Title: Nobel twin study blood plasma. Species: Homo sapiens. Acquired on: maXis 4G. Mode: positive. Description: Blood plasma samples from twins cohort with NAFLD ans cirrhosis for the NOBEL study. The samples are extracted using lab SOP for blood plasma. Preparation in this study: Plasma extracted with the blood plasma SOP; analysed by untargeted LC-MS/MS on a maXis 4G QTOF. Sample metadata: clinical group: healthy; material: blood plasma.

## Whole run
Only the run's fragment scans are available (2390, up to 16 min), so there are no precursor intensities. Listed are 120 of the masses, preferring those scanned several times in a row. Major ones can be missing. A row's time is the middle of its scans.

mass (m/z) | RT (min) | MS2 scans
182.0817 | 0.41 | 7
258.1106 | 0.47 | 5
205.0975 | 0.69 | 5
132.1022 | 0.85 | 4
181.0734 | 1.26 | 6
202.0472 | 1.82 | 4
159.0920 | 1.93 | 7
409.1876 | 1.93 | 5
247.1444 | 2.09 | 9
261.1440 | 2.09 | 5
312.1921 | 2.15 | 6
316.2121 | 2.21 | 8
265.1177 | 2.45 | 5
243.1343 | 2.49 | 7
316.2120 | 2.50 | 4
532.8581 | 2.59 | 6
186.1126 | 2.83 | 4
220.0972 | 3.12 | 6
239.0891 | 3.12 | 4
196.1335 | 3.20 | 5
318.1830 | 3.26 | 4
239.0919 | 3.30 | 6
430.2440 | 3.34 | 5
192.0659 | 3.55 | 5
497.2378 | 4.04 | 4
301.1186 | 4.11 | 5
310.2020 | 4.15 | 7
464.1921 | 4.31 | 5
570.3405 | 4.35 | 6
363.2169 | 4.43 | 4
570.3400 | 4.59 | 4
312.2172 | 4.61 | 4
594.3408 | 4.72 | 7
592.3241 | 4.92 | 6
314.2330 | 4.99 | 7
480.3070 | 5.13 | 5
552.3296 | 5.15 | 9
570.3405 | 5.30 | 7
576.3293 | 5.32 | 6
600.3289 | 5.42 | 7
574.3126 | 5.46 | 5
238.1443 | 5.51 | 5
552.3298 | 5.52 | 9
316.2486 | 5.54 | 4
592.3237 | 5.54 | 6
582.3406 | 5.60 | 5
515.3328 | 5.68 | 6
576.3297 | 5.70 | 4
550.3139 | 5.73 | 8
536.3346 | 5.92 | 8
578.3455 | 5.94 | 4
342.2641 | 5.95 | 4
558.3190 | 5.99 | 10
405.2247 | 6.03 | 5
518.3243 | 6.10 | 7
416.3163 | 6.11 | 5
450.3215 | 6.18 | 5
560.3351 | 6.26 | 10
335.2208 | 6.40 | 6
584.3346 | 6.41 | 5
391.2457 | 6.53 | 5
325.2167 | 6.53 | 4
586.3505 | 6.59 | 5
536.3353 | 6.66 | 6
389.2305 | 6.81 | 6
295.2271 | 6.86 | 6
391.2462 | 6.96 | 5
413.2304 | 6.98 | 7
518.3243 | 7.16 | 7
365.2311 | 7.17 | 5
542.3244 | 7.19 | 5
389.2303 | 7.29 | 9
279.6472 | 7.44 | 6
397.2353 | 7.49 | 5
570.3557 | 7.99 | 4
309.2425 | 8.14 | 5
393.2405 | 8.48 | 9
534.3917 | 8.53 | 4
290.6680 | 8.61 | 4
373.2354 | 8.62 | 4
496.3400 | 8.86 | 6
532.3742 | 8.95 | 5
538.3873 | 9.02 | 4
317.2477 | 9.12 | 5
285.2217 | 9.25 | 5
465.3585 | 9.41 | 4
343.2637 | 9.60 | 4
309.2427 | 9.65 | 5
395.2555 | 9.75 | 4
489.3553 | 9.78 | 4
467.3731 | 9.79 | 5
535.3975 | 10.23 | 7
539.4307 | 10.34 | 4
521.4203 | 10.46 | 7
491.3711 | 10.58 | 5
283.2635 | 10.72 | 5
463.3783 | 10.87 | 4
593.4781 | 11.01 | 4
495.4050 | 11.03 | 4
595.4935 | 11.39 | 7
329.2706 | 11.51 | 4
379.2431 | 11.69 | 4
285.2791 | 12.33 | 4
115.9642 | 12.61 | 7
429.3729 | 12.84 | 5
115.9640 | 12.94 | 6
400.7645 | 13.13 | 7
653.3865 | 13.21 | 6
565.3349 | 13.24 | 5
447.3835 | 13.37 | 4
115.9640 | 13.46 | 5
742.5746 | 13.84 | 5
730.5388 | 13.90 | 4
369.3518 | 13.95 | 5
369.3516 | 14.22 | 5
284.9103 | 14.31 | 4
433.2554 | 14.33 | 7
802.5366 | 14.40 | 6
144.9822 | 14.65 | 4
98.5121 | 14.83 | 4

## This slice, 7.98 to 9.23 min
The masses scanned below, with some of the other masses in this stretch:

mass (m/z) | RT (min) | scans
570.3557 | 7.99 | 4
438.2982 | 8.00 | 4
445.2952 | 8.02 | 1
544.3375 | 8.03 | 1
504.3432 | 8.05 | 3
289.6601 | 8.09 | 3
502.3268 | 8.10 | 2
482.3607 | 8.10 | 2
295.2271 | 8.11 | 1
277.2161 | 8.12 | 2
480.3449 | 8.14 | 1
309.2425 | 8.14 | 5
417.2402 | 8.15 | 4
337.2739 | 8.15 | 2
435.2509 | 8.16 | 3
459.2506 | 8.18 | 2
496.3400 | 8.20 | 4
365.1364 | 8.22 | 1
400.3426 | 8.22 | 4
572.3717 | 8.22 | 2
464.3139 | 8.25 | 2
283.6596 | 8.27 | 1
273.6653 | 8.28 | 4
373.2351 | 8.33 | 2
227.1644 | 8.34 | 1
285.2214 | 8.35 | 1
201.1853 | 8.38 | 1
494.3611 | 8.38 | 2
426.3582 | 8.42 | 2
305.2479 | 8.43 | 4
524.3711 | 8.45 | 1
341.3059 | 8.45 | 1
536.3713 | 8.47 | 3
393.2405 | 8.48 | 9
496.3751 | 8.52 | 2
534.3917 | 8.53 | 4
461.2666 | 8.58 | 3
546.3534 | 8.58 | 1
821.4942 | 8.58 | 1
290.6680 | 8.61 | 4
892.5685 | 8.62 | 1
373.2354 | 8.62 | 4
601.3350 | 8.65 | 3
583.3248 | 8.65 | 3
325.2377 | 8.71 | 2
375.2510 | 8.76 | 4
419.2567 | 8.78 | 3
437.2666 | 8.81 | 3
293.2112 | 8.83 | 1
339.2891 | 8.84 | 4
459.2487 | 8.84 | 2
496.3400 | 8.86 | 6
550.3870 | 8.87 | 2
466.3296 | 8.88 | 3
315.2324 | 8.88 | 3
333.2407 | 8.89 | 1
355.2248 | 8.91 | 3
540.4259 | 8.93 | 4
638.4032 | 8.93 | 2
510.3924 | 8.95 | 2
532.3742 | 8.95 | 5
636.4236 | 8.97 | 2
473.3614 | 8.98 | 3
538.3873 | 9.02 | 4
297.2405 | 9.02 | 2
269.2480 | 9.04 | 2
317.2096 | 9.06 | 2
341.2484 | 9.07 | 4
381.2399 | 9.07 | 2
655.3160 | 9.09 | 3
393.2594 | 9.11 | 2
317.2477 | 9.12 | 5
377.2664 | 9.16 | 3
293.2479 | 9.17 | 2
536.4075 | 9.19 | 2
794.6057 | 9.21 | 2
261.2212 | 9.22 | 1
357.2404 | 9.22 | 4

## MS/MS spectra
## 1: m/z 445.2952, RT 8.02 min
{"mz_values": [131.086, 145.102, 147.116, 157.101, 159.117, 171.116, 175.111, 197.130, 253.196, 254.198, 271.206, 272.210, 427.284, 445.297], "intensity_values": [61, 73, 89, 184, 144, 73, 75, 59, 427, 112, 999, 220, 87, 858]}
Ion C27H41O5+, likely [M+H]+ of C27H40O5; structure open. Likely class: Steroids and steroid derivatives.
Peak assignments: m/z 445.297 C27H41O5+ precursor; m/z 427.284 C27H39O4+; m/z 271.206 C19H27O+; m/z 253.196 C19H25+; m/z 175.111 C12H15O+; m/z 171.116 C13H15+; m/z 159.117 C12H15+; m/z 157.101 C12H13+; m/z 147.116 C11H15+; m/z 131.086 C10H11+

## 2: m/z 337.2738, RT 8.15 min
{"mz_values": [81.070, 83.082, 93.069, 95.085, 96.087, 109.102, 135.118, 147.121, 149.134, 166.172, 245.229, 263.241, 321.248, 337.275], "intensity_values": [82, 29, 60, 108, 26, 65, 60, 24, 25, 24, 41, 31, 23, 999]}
A weak lead: MG 18:2, C21H38O4, [M+H-H2O]+.

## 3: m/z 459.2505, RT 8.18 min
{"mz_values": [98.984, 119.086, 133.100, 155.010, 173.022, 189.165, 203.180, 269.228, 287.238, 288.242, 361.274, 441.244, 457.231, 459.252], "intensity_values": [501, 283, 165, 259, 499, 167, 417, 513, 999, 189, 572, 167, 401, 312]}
A weak lead: LPA 20:4, C23H39O7P, [M+H]+.
Peak assignments: m/z 459.252 C23H40O7P+ precursor; m/z 361.274 C23H37O3+; m/z 287.238 C20H31O+; m/z 203.180 C15H23+; m/z 189.165 C14H21+; m/z 173.022 C3H10O6P+; m/z 155.010 C3H8O5P+; m/z 119.086 C9H11+; m/z 98.984 H4O4P+

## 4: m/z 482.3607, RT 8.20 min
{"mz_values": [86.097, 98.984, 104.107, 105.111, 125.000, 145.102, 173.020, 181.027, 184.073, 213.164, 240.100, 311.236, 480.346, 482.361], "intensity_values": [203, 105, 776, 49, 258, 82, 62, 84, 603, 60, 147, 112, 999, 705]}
Likely the lipid LPC O-16:0 (C24H52NO6P, [M+H]+).
Peak assignments: m/z 482.361 C24H53NO6P+ precursor; m/z 240.100 C8H19NO5P+; m/z 213.164 C16H21+; m/z 181.027 C5H10O5P+; m/z 125.000 C2H6O4P+; m/z 104.107 C5H14NO+; m/z 98.984 H4O4P+; m/z 86.097 C5H12N+

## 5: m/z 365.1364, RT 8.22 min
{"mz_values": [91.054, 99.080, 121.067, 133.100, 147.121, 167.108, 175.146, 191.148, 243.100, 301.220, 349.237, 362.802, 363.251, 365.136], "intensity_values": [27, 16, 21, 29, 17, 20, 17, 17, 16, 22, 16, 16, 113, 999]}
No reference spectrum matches. No confident formula. Small ions: 99.080 C6H11O+, 91.054 C7H7+. Possible markers: 91.054 (benzyl or tropylium).

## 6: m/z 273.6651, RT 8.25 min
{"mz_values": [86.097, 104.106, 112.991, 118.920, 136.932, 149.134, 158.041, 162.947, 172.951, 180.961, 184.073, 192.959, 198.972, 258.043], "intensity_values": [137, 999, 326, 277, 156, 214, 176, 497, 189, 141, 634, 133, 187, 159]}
Reads as inorganic or metal-containing ion. This scan alone may not settle the call.

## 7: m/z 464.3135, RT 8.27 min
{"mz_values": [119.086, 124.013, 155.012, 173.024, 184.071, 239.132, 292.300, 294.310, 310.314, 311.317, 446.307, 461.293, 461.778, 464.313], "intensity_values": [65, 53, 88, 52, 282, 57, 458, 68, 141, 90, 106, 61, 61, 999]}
A weak lead: LPE O-18:2, C23H46NO6P, [M+H]+.

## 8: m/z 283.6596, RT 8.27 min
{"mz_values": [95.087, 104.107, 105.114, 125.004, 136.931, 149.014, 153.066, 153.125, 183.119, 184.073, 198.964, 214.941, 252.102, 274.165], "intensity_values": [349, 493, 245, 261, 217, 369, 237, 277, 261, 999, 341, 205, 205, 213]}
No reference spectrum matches. No confident formula.

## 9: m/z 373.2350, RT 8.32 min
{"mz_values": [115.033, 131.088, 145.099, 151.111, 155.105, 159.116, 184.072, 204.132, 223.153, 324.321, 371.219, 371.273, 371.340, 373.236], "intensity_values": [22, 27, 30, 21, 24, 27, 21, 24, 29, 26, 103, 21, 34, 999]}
Best ion formula, uncertain: C21H34NaO4+.

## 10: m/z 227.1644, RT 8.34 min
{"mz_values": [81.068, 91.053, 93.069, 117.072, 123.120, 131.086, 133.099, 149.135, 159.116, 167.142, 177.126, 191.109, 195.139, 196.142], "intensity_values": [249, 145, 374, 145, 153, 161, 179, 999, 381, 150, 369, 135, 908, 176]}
The ion is C13H23O3+.

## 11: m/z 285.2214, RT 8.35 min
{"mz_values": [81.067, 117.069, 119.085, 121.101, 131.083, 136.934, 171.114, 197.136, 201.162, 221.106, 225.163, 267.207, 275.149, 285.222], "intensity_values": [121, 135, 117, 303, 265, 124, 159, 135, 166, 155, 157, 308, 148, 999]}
Best ion formula, uncertain: C20H29O+.

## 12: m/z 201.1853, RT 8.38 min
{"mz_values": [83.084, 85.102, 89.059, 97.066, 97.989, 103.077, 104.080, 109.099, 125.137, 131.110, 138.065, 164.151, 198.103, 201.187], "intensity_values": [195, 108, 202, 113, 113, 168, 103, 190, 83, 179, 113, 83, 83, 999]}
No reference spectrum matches. No confident formula. Small ions: 89.059 C4H9O2+, 85.102 C6H13+. Possible markers: 89.059 (polyethylene glycol unit).

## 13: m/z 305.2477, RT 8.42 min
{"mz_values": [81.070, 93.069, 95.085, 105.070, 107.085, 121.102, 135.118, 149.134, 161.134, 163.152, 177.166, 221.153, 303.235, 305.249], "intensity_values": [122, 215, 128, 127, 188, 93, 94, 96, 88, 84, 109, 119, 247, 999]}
The ion is C20H33O2+.

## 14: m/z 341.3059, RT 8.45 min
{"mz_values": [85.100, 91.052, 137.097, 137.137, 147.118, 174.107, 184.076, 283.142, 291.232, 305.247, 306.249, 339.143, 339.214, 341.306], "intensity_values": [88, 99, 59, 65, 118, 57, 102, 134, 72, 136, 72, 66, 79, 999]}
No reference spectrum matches. No confident formula. Small ions: 137.097 C9H13O+.

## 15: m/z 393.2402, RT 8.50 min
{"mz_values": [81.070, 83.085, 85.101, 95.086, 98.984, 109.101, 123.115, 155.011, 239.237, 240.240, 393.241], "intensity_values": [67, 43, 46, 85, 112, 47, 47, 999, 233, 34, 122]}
Best ion formula, uncertain: C19H38O6P+.
Chance of each structure for C19H37O6P [M+H]+: CPA(16:0/0:0), CCCCCCCCCCCCCCCC(=O)OCC1COP(=O)(O)O1: 0.44; none of these: 0.56
Peak assignments: m/z 393.241 C19H38O6P+ precursor; m/z 239.237 C16H31O+; m/z 155.011 C3H8O5P+; m/z 109.101 C8H13+; m/z 98.984 H4O4P+; m/z 95.086 C7H11+; m/z 85.101 C6H13+; m/z 83.085 C6H11+; m/z 81.070 C6H9+

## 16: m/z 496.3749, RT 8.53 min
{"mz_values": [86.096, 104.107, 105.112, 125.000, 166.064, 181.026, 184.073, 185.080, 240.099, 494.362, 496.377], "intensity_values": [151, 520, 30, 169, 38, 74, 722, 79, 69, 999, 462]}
The ion is C25H55NO6P+. Likely class: Glycerophospholipids.
Peak assignments: m/z 496.377 C25H55NO6P+ precursor; m/z 240.099 C8H19NO5P+; m/z 181.026 C5H10O5P+; m/z 125.000 C2H6O4P+; m/z 104.107 C5H14NO+; m/z 86.096 C5H12N+

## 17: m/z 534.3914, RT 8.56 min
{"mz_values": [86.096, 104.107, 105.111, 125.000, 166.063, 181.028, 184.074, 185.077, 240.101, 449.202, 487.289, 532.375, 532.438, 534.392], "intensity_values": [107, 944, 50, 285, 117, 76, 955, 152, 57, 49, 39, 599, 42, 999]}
Ion C28H57NO6P+, likely [M+H]+ of C28H56NO6P; structure open. Likely class: Glycerophospholipids.
Peak assignments: m/z 534.392 C28H57NO6P+ precursor; m/z 166.063 C5H13NO3P+; m/z 125.000 C2H6O4P+; m/z 104.107 C5H14NO+; m/z 86.096 C5H12N+

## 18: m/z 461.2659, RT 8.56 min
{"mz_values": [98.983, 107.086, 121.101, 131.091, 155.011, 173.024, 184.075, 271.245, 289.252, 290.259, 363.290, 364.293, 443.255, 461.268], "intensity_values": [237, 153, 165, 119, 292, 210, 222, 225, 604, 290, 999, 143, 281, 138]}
Ion C23H42O7P+, likely [M+H]+ of C23H41O7P; structure open. Likely class: Glycerophospholipids.
Peak assignments: m/z 461.268 C23H42O7P+ precursor; m/z 443.255 C23H40O6P+; m/z 363.290 C23H39O3+; m/z 289.252 C20H33O+; m/z 155.011 C3H8O5P+; m/z 121.101 C9H13+; m/z 107.086 C8H11+

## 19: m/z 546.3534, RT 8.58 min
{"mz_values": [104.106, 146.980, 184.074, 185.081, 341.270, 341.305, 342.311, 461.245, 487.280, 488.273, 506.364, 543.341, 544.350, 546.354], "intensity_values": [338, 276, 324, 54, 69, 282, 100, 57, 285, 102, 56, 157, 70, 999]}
The ion is C26H54NNaO7P+.

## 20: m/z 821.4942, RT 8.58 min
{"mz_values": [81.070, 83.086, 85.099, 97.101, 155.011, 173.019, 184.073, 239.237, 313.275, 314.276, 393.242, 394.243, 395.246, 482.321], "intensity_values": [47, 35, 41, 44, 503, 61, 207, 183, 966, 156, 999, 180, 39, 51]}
Best ion formula, uncertain: C38H79O14P2+.
Peak assignments: m/z 393.242 C26H33O3+; m/z 313.275 C19H37O3+; m/z 239.237 C16H31O+; m/z 155.011 C3H8O5P+; m/z 97.101 C7H13+; m/z 81.070 C6H9+

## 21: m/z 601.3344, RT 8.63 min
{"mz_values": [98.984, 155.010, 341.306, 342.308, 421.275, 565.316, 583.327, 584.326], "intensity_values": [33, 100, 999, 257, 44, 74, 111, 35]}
Likely the lipid LPI 18:0 (C27H53O12P, [M+H]+).
Peak assignments: m/z 565.316 C27H50O10P+; m/z 341.306 C21H41O3+; m/z 155.010 C3H8O5P+

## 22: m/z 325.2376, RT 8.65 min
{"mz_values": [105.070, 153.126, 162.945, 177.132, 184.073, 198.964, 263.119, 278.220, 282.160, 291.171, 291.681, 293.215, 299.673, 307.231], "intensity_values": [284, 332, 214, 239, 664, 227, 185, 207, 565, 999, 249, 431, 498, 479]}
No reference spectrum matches. No confident formula. Small ions: 105.070 C8H9+.

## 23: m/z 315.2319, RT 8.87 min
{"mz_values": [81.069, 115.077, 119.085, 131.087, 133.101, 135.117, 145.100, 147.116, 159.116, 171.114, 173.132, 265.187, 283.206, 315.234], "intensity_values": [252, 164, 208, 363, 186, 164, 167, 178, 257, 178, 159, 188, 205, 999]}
The ion is C21H31O2+.
Chance of each structure: 16-Dehydropregnenolone, CC(=O)C1=CCC2C3CC=C4CC(O)CCC4(C)C3CCC12C as [M+H]+: 0.25; 17alpha-hydroxypregnenolone, CC(=O)C1(O)CCC2C3CC=C4CC(O)CCC4(C)C3CCC21C as [M+H-H2O]+: 0.12; CC=C1C(=O)CC2C3CC=C4CC(O)CCC4(C)C3CCC12C as [M+H]+: 0.05; none of these: 0.58
Peak assignments: m/z 315.234 C21H31O2+ precursor; m/z 283.206 C20H27O+; m/z 173.132 C13H17+; m/z 159.116 C12H15+; m/z 147.116 C11H15+; m/z 135.117 C10H15+; m/z 133.101 C10H13+; m/z 131.087 C10H11+; m/z 119.085 C9H11+; m/z 81.069 C6H9+

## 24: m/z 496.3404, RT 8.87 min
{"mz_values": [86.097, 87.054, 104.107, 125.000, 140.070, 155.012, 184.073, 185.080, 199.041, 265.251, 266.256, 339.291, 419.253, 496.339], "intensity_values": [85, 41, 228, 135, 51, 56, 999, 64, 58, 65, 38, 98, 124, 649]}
Fragments are those of a lysophosphatidylcholine. Mass fits LPC 16:0, C24H50NO7P, as [M+H]+.
Peak assignments: m/z 496.339 C24H51NO7P+ precursor; m/z 140.070 C7H10NO2+; m/z 125.000 C2H6O4P+; m/z 104.107 C5H14NO+; m/z 86.097 C5H12N+

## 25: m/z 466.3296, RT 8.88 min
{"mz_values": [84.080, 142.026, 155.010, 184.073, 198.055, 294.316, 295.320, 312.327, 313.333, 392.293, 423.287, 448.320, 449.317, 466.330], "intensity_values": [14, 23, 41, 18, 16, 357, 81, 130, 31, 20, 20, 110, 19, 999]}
Ion C23H49NO6P+, likely [M+H]+ of C23H48NO6P; structure open. Likely class: Glycerophospholipids.
Chance of each structure for C23H48NO6P [M+H]+: CCCCCCCCC=CCCCCCCCCNCCOP(=O)(O)OCC(O)CO (in silico): 0.09; none of these: 0.91
Peak assignments: m/z 466.330 C23H49NO6P+ precursor; m/z 448.320 C23H47NO5P+; m/z 423.287 C21H44O6P+; m/z 392.293 C20H43NO4P+; m/z 312.327 C20H42NO+; m/z 294.316 C20H40N+; m/z 155.010 C3H8O5P+; m/z 142.026 C2H9NO4P+

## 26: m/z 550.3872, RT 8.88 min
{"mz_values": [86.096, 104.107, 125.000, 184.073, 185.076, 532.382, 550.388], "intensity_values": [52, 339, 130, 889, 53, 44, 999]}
lysophosphatidylcholine; LPC 20:1; C28H56NO7P; [M+H]+.
Peak assignments: m/z 550.388 C28H57NO7P+ precursor; m/z 125.000 C2H6O4P+; m/z 104.107 C5H14NO+; m/z 86.096 C5H12N+

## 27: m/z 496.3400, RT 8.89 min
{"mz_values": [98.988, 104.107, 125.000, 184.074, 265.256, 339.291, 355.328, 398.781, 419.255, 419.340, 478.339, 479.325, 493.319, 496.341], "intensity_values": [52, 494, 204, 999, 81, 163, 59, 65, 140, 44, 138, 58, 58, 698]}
The ion is C24H51NO7P+. Likely class: Glycerophospholipids.
Peak assignments: m/z 496.341 C24H51NO7P+ precursor; m/z 419.255 C21H40O6P+; m/z 125.000 C2H6O4P+; m/z 104.107 C5H14NO+

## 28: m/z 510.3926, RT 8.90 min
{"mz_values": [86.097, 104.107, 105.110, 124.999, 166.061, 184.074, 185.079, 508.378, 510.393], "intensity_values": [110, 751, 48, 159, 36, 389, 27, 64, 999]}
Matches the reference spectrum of LPC O-18:0: C26H56NO6P, ion [M+H]+. Compound class: ether lysophosphatidylcholine.
Peak assignments: m/z 510.393 C26H57NO6P+ precursor; m/z 104.107 C5H14NO+; m/z 86.097 C5H12N+

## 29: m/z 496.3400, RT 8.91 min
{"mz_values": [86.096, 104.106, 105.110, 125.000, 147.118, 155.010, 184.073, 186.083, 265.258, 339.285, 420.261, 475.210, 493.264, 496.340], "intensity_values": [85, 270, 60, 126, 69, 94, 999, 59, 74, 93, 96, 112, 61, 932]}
Lipid: LPC 16:0 (C24H50NO7P, [M+H]+).
Peak assignments: m/z 496.340 C24H51NO7P+ precursor; m/z 155.010 C3H8O5P+; m/z 147.118 C11H15+; m/z 125.000 C2H6O4P+; m/z 104.106 C5H14NO+; m/z 86.096 C5H12N+

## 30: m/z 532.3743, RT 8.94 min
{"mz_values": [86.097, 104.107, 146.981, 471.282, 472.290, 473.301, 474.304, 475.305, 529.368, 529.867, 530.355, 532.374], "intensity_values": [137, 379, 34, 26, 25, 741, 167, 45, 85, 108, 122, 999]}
Appears at about the same time as scan 28, and together they fit one molecule, C26H56NO6P, as [M+H]+ there and [M+Na]+ here. That would make the ion C26H56NNaO6P+.
Chance of each structure for C26H56NO6P [M+Na]+: CCCCCCCCCCCCCCCCCOCC(COP(=O)([O-])OCC[N+](C)(C)C)OC: 0.07; 1-O-Hexadecyl-2-O-ethyl-glycero-3-phosphocholine, CCCCCCCCCCCCCCCCOCC(COP(=O)([O-])OCC[N+](C)(C)C)OCC: 0.04; none of these: 0.89
Peak assignments: m/z 532.374 C26H56NNaO6P+ precursor; m/z 473.301 C23H47NaO6P+; m/z 146.981 C2H5NaO4P+; m/z 104.107 C5H14NO+; m/z 86.097 C5H12N+

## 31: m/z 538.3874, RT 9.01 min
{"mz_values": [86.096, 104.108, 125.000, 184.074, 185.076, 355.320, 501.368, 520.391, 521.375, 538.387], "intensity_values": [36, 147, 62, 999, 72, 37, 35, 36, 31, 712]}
Lipid: LPC 19:0 (C27H56NO7P, [M+H]+).
Peak assignments: m/z 538.387 C27H57NO7P+ precursor; m/z 125.000 C2H6O4P+; m/z 104.108 C5H14NO+

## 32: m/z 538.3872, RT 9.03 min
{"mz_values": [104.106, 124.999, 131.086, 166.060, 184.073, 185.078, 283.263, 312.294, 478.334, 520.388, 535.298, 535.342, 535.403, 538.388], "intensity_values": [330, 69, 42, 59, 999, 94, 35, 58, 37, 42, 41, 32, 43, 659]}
Fragments are those of a lysophosphatidylcholine. Mass fits LPC 19:0, C27H56NO7P, as [M+H]+.
Peak assignments: m/z 538.388 C27H57NO7P+ precursor; m/z 131.086 C10H11+

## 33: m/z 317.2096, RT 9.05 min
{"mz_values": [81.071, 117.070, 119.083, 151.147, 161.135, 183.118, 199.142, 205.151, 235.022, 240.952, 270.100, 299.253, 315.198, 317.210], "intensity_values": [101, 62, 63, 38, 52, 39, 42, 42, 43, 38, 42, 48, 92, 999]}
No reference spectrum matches. No confident formula. Small ions: 117.070 C9H9+.

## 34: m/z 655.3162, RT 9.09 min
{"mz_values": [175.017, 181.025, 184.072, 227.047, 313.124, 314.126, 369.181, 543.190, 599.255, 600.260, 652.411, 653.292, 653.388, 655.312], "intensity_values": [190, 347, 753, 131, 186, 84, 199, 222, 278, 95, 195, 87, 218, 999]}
Formula only (level 4): C35H39FN8O4, [M+H]+.
Peak assignments: m/z 655.312 C35H40FN8O4+ precursor; m/z 599.255 C31H32FN8O4+; m/z 543.190 C27H24FN8O4+; m/z 313.124 C19H18FO3+; m/z 181.025 C7H5N2O4+

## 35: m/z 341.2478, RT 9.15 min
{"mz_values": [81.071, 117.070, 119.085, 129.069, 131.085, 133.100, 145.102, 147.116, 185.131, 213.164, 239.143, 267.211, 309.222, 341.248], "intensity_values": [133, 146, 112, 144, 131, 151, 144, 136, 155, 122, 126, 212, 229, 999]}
The ion is C23H33O2+.
Peak assignments: m/z 341.248 C23H33O2+ precursor; m/z 309.222 C22H29O+; m/z 267.211 C20H27+; m/z 239.143 C17H19O+; m/z 213.164 C16H21+; m/z 147.116 C11H15+; m/z 145.102 C11H13+; m/z 133.100 C10H13+; m/z 131.085 C10H11+; m/z 129.069 C10H9+; m/z 119.085 C9H11+; m/z 117.070 C9H9+

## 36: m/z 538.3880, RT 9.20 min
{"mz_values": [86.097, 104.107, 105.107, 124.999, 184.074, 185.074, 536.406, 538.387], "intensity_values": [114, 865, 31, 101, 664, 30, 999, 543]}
Lipid: LPC 19:0 (C27H56NO7P, [M+H]+). The spectrum gives chain length, not branching or attachment site.
Peak assignments: m/z 538.387 C27H57NO7P+ precursor; m/z 124.999 C2H6O4P+; m/z 104.107 C5H14NO+; m/z 86.097 C5H12N+

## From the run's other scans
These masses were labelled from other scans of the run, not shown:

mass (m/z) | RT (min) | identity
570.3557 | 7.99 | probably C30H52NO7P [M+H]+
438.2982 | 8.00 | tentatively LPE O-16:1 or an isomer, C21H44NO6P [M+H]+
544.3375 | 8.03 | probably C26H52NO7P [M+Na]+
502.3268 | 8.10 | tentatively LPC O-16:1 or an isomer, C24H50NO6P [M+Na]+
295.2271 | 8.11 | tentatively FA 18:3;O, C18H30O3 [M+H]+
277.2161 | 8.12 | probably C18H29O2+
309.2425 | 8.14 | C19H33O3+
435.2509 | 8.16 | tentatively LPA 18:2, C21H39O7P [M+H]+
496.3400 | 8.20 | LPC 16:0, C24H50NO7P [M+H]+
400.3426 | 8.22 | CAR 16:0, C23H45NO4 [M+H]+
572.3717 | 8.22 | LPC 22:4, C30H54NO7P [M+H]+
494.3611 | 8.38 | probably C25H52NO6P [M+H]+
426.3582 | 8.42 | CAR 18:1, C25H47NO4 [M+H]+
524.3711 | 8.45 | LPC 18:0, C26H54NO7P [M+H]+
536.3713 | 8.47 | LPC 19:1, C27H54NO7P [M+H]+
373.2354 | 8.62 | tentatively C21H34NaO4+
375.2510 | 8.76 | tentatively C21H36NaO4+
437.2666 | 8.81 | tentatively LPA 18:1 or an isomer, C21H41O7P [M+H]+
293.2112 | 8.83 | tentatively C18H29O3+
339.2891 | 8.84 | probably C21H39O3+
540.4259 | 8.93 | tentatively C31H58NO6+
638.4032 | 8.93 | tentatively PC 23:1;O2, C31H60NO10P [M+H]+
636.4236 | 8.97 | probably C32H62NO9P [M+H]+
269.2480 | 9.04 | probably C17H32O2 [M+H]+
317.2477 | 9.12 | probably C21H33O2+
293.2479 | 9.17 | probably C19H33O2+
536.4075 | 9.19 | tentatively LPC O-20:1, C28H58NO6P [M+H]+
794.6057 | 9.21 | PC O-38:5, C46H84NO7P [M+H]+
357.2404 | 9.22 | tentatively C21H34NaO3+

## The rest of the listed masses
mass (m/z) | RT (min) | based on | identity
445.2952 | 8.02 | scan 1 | probably C27H40O5 [M+H]+
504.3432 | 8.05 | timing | probably [M+Na]+ of the molecule that gives 482.3607 (likely LPC O-16:0)
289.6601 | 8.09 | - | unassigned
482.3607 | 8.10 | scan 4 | likely LPC O-16:0, C24H52NO6P [M+H]+
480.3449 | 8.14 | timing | probably [M+H]+ of the molecule that gives 502.3268 (tentatively LPC O-16:1 or an isomer)
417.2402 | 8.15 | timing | probably [M+H-H2O]+ of the molecule that gives 435.2509 (tentatively LPA 18:2)
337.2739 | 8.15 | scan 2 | tentatively MG 18:2, C21H38O4 [M+H-H2O]+
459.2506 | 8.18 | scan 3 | tentatively LPA 20:4, C23H39O7P [M+H]+
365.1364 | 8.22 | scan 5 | unassigned
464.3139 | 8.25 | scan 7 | tentatively LPE O-18:2, C23H46NO6P [M+H]+
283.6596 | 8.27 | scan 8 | unassigned
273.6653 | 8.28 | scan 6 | probably an inorganic or metal-containing ion
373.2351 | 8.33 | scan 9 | tentatively C21H34NaO4+
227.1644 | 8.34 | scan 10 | probably C13H23O3+
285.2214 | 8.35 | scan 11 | tentatively C20H29O+
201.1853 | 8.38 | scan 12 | unassigned
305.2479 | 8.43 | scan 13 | probably C20H33O2+
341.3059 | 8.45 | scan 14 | unassigned
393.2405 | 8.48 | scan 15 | tentatively C19H38O6P+
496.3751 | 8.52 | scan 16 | C25H55NO6P+
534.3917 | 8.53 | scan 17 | probably C28H56NO6P [M+H]+
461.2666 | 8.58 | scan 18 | probably C23H41O7P [M+H]+
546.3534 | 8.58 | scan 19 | probably C26H54NNaO7P+
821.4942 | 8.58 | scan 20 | tentatively C38H79O14P2+
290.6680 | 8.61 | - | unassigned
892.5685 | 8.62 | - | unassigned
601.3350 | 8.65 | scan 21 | likely LPI 18:0, C27H53O12P [M+H]+
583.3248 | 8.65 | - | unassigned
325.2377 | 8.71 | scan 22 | unassigned
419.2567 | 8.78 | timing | probably [M+H-H2O]+ of the molecule that gives 437.2666 (tentatively LPA 18:1 or an isomer)
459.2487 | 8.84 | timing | probably [M+Na]+ of the molecule that gives 437.2666 (tentatively LPA 18:1 or an isomer)
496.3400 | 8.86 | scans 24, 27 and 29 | LPC 16:0, C24H50NO7P [M+H]+
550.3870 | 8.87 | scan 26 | LPC 20:1, C28H56NO7P [M+H]+
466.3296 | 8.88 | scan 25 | probably C23H48NO6P [M+H]+
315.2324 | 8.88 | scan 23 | C21H31O2+
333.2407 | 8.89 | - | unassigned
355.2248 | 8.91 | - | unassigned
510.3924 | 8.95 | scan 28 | putatively LPC O-18:0, C26H56NO6P [M+H]+
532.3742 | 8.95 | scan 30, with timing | probably [M+Na]+ of the molecule that gives 510.3924 (putatively LPC O-18:0)
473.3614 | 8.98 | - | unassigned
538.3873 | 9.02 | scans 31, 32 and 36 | LPC 19:0, C27H56NO7P [M+H]+
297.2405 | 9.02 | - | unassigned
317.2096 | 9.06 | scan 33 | unassigned
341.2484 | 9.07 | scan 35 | C23H33O2+
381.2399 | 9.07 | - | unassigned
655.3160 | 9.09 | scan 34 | probably C35H39FN8O4 [M+H]+
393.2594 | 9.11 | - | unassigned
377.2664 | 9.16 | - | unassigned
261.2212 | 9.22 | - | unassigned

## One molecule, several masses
- At 8.10 min, 2 masses probably come from one molecule, tentatively LPC O-16:1 or an isomer (C24H50NO6P): 502.3268 [M+Na]+ and 480.3449 [M+H]+.
- At 8.10 min, 2 masses probably come from one molecule, likely LPC O-16:0 (C24H52NO6P): 482.3607 [M+H]+ and 504.3432 [M+Na]+.
- At 8.16 min, 2 masses probably come from one molecule, tentatively LPA 18:2 (C21H39O7P): 435.2509 [M+H]+ and 417.2402 [M+H-H2O]+.
- At 8.81 min, 3 masses probably come from one molecule, tentatively LPA 18:1 or an isomer (C21H41O7P): 437.2666 [M+H]+, 459.2487 [M+Na]+ and 419.2567 [M+H-H2O]+.
- At 8.95 min, 2 masses probably come from one molecule, putatively LPC O-18:0 (C26H56NO6P): 510.3924 [M+H]+ and 532.3742 [M+Na]+.